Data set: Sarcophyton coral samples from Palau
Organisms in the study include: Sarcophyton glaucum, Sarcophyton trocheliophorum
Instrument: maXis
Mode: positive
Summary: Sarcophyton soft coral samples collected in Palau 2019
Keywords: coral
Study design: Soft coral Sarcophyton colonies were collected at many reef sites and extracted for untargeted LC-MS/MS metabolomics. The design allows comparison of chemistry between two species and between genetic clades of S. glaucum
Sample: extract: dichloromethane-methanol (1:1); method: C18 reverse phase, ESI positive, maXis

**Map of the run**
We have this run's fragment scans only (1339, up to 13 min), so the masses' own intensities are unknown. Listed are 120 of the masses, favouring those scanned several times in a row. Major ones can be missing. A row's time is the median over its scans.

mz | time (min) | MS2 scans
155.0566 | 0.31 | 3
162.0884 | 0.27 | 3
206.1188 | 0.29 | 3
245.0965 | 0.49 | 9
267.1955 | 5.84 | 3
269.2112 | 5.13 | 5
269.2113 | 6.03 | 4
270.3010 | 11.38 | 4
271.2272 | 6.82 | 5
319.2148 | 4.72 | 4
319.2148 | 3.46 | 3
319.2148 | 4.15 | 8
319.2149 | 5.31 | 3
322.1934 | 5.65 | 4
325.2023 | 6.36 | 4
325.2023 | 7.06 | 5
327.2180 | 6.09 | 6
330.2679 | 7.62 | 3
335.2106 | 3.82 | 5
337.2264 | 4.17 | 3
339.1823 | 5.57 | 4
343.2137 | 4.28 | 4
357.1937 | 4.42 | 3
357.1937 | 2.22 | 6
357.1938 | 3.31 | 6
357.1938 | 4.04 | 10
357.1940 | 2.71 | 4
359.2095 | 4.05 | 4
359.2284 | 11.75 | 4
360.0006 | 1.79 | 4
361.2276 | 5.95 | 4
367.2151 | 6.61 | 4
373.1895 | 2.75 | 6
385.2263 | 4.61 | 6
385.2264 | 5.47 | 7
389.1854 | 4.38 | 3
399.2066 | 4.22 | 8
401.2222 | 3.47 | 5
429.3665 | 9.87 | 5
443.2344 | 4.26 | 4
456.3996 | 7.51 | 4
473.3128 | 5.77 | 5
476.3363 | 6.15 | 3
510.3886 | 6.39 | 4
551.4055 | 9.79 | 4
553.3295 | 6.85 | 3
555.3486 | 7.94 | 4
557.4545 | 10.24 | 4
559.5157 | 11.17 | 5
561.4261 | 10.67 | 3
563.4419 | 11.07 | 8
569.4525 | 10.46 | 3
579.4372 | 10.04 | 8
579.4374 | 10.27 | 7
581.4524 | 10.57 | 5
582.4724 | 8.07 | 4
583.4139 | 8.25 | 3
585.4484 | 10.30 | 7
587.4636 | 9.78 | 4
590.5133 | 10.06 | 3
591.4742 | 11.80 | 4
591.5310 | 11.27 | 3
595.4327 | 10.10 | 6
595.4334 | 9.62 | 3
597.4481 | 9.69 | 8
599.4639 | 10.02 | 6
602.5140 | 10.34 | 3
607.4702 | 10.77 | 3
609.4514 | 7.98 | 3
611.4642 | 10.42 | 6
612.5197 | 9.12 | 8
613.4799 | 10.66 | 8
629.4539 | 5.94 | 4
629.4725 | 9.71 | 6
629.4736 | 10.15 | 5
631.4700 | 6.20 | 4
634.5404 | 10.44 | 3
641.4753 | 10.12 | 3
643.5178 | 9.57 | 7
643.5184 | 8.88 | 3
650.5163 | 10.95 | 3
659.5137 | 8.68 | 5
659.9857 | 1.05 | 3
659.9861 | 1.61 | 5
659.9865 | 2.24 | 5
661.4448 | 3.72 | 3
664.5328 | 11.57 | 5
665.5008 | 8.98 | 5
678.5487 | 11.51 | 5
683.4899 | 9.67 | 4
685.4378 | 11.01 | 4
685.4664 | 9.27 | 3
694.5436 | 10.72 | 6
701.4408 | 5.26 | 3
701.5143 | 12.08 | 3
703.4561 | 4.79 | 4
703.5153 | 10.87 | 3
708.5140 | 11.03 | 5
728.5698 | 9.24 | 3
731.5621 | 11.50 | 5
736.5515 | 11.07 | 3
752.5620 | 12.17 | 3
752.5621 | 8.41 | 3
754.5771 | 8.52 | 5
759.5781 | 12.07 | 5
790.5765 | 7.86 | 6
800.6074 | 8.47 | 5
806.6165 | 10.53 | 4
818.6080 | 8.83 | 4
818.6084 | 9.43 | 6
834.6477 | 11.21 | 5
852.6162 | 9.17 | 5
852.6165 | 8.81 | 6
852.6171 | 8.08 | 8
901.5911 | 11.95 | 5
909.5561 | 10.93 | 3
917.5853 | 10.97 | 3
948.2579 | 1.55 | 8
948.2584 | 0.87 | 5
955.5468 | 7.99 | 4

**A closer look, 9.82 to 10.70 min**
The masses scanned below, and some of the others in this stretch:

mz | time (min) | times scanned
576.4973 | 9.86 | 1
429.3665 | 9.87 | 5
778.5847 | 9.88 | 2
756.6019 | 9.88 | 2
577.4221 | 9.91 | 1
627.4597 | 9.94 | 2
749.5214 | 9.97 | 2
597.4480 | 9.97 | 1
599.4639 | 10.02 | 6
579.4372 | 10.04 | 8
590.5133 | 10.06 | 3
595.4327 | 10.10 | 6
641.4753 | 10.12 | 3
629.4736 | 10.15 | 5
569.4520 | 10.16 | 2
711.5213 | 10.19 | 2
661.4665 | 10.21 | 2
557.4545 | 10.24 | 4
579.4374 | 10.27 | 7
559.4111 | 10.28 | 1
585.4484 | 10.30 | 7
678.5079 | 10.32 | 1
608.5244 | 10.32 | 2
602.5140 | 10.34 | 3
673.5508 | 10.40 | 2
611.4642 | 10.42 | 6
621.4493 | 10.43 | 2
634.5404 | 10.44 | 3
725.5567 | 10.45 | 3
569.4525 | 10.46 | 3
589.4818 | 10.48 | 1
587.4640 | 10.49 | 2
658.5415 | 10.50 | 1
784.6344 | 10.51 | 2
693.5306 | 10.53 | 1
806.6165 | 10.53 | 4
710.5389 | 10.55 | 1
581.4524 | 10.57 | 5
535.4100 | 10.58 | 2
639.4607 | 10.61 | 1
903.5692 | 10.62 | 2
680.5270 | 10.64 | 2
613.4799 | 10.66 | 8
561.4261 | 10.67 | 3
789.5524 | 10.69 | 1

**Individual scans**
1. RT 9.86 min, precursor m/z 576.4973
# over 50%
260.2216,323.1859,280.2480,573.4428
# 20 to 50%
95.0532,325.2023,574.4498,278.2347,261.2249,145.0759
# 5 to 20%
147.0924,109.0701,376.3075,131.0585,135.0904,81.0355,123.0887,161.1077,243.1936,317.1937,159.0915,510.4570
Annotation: By mass alone: 161.1077 C10H13N2+, 159.0915 C10H11N2+, 145.0759 C9H9N2+. No confident formula. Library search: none.

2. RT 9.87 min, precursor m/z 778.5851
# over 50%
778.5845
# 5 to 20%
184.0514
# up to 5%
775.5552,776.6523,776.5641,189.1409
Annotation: Ion formula probably C43H81NNaO9+. This ion alone may not settle the call.
Annotated peaks: 778.5845: C43H81NNaO9+ precursor; 184.0514: C12H8O2+•

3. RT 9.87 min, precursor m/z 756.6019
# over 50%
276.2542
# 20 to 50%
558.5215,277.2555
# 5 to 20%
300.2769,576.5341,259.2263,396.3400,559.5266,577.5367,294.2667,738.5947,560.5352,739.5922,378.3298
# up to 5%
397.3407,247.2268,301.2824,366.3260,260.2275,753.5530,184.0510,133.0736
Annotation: Ion formula probably C43H82NO9+. A better scan would help confirm this.
Annotated peaks: 576.5341: C37H70NO3+; 396.3400: C28H44O+•; 276.2542: C15H34NO3+; 259.2263: C15H31O3+; 247.2268: C14H31O3+

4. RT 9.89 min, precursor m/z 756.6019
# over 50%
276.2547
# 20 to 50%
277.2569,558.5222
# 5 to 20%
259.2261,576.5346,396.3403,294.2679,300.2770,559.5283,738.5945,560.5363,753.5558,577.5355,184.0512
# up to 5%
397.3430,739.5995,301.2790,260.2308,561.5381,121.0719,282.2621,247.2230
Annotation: Ion formula probably C43H82NO9+. A better scan would help confirm this.

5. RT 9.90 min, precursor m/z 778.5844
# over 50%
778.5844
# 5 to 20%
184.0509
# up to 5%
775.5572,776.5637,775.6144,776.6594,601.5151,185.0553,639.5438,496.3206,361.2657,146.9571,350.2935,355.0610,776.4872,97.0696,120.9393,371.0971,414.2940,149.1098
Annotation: Ion formula probably C43H81NNaO9+. This ion alone may not settle the call.
Annotated peaks: 778.5844: C43H81NNaO9+ precursor; 601.5151: C37H70NaO4+; 184.0509: C12H8O2+•

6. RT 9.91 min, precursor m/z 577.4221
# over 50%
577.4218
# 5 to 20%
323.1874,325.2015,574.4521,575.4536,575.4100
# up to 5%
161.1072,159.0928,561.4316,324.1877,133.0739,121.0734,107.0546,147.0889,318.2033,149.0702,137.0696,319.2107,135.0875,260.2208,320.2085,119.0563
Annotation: By mass alone: 161.1072 C10H13N2+. No confident formula. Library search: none.

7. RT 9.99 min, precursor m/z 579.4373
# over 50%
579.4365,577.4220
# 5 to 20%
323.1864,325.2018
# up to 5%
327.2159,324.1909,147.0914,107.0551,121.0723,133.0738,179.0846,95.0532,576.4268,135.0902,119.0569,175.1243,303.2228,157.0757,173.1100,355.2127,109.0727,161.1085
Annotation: Formula candidates: C33H59N2O6+ 0.33. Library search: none.

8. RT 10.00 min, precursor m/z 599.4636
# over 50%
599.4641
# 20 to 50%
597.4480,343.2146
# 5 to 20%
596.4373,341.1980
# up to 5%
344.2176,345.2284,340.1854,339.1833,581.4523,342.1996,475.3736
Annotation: Formula candidates: C33H63N2O7+ 0.78. The first would be C33H62N2O7 as [M+H]+. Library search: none.

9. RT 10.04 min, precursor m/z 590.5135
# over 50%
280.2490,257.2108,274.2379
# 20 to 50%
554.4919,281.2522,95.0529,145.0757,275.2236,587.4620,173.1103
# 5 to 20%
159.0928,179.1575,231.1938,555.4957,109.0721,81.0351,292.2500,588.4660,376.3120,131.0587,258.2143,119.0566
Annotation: Losses from the precursor: 2 H2O to 554.4919. By mass alone: 145.0757 C9H9N2+. No confident formula. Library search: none.

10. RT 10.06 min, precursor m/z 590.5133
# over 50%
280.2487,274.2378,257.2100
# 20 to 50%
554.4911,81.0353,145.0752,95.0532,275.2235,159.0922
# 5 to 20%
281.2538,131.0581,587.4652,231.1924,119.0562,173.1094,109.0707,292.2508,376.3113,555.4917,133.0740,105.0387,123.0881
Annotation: Losses from the precursor: 2 H2O to 554.4911. By mass alone: 159.0922 C10H11N2+. Commonly read as 159.0922 (tryptophan immonium), though other structures fit. No confident formula. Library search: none.

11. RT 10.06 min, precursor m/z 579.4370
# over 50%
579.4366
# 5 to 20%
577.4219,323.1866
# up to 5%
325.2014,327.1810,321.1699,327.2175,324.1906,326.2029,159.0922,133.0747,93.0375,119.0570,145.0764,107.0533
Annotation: By mass alone: 159.0922 C10H11N2+. Formula candidates: C33H59N2O6+ 0.39. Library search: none.

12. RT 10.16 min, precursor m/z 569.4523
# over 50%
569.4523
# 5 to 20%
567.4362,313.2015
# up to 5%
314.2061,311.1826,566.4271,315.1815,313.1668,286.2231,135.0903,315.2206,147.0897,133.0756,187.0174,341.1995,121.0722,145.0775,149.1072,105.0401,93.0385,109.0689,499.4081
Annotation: By mass alone: 149.1072 C9H13N2+, 133.0756 C8H9N2+. No confident formula. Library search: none.

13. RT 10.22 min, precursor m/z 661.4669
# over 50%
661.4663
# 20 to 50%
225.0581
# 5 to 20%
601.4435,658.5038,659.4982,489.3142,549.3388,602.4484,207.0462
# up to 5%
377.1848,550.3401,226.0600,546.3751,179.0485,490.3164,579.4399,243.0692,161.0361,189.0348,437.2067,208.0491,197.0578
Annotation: Ion formula probably C37H66NaO8+.

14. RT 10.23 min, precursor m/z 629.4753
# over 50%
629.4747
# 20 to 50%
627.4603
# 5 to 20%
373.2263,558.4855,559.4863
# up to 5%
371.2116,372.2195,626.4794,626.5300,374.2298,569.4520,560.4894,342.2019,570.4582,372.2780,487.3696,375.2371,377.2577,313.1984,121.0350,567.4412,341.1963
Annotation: Ion formula probably C37H66NaO6+.

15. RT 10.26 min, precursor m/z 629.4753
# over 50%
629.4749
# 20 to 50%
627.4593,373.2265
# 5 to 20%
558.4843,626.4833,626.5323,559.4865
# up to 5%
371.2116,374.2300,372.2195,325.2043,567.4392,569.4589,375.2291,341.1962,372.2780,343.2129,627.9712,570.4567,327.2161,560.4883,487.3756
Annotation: Ion formula probably C37H66NaO6+.

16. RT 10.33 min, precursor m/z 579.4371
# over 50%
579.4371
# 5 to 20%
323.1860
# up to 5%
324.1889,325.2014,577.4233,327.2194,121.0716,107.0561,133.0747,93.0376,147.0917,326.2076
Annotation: Formula candidates: C33H59N2O6+ 0.17. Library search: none.

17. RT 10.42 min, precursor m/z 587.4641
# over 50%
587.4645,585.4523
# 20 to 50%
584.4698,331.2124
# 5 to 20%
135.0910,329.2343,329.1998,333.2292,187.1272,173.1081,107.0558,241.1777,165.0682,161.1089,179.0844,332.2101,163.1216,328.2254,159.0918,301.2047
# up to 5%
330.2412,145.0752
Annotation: By mass alone: 159.0918 C10H11N2+, 135.0910 C8H11N2+. No confident formula. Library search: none.

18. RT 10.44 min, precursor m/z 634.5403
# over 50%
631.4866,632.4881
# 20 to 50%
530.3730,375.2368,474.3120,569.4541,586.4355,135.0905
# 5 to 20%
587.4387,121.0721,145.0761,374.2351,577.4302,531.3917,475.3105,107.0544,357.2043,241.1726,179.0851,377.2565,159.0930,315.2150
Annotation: By mass alone: 145.0761 C9H9N2+. No confident formula. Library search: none.

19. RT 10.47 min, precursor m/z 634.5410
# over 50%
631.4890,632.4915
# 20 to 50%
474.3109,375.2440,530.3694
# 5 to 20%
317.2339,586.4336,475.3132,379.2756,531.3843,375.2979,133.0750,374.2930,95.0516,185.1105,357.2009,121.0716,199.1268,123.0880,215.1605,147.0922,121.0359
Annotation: No confident formula. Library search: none.

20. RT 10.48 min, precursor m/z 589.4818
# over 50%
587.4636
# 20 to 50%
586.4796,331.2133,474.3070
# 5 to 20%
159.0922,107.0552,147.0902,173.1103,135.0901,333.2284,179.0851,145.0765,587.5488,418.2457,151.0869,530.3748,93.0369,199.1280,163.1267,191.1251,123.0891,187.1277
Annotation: By mass alone: 159.0922 C10H11N2+, 151.0869 C8H11N2O+, 145.0765 C9H9N2+. No confident formula. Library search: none.

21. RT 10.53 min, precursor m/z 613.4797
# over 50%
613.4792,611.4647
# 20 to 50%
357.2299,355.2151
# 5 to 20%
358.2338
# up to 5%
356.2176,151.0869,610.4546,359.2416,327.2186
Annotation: Formula candidates: C34H65N2O7+ 0.16. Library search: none.

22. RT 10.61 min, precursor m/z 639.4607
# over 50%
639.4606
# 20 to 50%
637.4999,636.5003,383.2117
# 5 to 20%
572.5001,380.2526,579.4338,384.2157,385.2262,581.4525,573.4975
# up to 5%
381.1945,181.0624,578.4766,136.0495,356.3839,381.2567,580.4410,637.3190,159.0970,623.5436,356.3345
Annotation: Ion formula probably C38H64NaO6+.

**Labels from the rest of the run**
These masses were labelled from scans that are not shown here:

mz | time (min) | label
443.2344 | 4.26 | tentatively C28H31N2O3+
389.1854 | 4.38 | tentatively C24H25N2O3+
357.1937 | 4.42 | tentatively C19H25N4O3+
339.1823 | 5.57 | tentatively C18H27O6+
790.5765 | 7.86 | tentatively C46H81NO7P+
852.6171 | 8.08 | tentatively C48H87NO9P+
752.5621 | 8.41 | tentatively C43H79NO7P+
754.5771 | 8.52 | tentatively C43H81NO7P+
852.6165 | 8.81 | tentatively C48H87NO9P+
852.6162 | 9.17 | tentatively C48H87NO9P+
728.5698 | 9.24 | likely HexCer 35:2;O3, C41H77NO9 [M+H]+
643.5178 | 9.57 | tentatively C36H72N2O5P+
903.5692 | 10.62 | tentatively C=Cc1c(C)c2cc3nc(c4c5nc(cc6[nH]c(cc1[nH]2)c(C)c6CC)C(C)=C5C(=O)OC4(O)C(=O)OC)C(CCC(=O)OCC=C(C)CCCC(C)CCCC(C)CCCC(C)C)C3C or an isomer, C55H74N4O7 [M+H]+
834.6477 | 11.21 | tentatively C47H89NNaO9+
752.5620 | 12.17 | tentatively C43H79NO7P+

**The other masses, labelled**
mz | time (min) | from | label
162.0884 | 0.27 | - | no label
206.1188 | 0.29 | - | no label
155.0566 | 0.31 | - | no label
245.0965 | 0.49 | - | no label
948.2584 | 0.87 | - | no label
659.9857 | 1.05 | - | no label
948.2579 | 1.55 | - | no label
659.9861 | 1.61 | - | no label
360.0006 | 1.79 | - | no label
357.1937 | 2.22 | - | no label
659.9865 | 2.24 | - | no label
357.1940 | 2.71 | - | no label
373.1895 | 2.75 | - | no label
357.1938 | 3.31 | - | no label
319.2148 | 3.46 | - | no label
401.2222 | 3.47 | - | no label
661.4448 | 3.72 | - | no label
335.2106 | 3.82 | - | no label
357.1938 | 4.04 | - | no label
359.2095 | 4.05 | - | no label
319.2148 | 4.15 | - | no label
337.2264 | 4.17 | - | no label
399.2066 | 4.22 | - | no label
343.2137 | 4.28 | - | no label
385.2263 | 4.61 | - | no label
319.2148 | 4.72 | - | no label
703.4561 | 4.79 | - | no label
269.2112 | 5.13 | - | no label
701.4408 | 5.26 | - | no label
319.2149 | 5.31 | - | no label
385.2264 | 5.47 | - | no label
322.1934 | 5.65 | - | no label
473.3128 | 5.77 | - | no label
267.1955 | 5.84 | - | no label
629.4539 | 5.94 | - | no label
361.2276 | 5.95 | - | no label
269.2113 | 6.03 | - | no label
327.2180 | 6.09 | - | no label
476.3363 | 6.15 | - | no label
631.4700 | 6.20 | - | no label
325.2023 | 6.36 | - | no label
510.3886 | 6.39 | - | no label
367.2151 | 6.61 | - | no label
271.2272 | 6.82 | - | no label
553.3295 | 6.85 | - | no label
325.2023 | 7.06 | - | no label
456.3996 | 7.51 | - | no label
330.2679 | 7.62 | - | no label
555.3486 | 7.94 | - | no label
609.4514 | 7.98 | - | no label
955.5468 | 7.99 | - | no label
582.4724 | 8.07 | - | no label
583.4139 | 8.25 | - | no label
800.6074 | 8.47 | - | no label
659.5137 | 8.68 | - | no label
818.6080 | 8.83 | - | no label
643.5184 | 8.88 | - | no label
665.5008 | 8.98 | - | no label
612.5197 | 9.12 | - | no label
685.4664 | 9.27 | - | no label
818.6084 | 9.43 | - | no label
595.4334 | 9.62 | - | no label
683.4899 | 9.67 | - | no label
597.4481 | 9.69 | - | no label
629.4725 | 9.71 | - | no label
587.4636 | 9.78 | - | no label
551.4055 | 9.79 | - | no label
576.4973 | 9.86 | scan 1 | no label
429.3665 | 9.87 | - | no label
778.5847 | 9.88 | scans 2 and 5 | tentatively C43H81NNaO9+
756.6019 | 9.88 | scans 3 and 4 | tentatively C43H82NO9+
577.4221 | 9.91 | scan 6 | no label
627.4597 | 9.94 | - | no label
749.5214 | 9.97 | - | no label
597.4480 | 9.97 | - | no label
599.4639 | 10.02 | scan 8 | no label
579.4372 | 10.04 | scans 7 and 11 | no label
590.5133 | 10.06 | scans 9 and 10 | no label
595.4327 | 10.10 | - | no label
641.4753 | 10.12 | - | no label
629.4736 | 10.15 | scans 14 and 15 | tentatively C37H66NaO6+
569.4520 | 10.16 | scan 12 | no label
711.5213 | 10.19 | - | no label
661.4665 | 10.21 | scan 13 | tentatively C37H66NaO8+
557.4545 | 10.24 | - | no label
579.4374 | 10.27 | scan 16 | no label
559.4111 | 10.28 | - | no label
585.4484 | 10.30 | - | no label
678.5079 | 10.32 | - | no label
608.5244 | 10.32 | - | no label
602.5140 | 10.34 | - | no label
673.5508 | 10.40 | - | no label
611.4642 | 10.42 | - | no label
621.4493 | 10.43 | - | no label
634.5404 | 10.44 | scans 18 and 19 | no label
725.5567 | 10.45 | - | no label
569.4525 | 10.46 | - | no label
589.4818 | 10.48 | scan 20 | no label
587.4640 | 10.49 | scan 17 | no label
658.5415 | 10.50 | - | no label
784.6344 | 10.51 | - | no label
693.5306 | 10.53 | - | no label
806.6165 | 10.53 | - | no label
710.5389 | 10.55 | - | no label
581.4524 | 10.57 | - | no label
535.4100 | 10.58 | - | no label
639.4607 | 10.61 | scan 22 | tentatively C38H64NaO6+
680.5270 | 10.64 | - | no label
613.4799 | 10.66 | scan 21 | no label
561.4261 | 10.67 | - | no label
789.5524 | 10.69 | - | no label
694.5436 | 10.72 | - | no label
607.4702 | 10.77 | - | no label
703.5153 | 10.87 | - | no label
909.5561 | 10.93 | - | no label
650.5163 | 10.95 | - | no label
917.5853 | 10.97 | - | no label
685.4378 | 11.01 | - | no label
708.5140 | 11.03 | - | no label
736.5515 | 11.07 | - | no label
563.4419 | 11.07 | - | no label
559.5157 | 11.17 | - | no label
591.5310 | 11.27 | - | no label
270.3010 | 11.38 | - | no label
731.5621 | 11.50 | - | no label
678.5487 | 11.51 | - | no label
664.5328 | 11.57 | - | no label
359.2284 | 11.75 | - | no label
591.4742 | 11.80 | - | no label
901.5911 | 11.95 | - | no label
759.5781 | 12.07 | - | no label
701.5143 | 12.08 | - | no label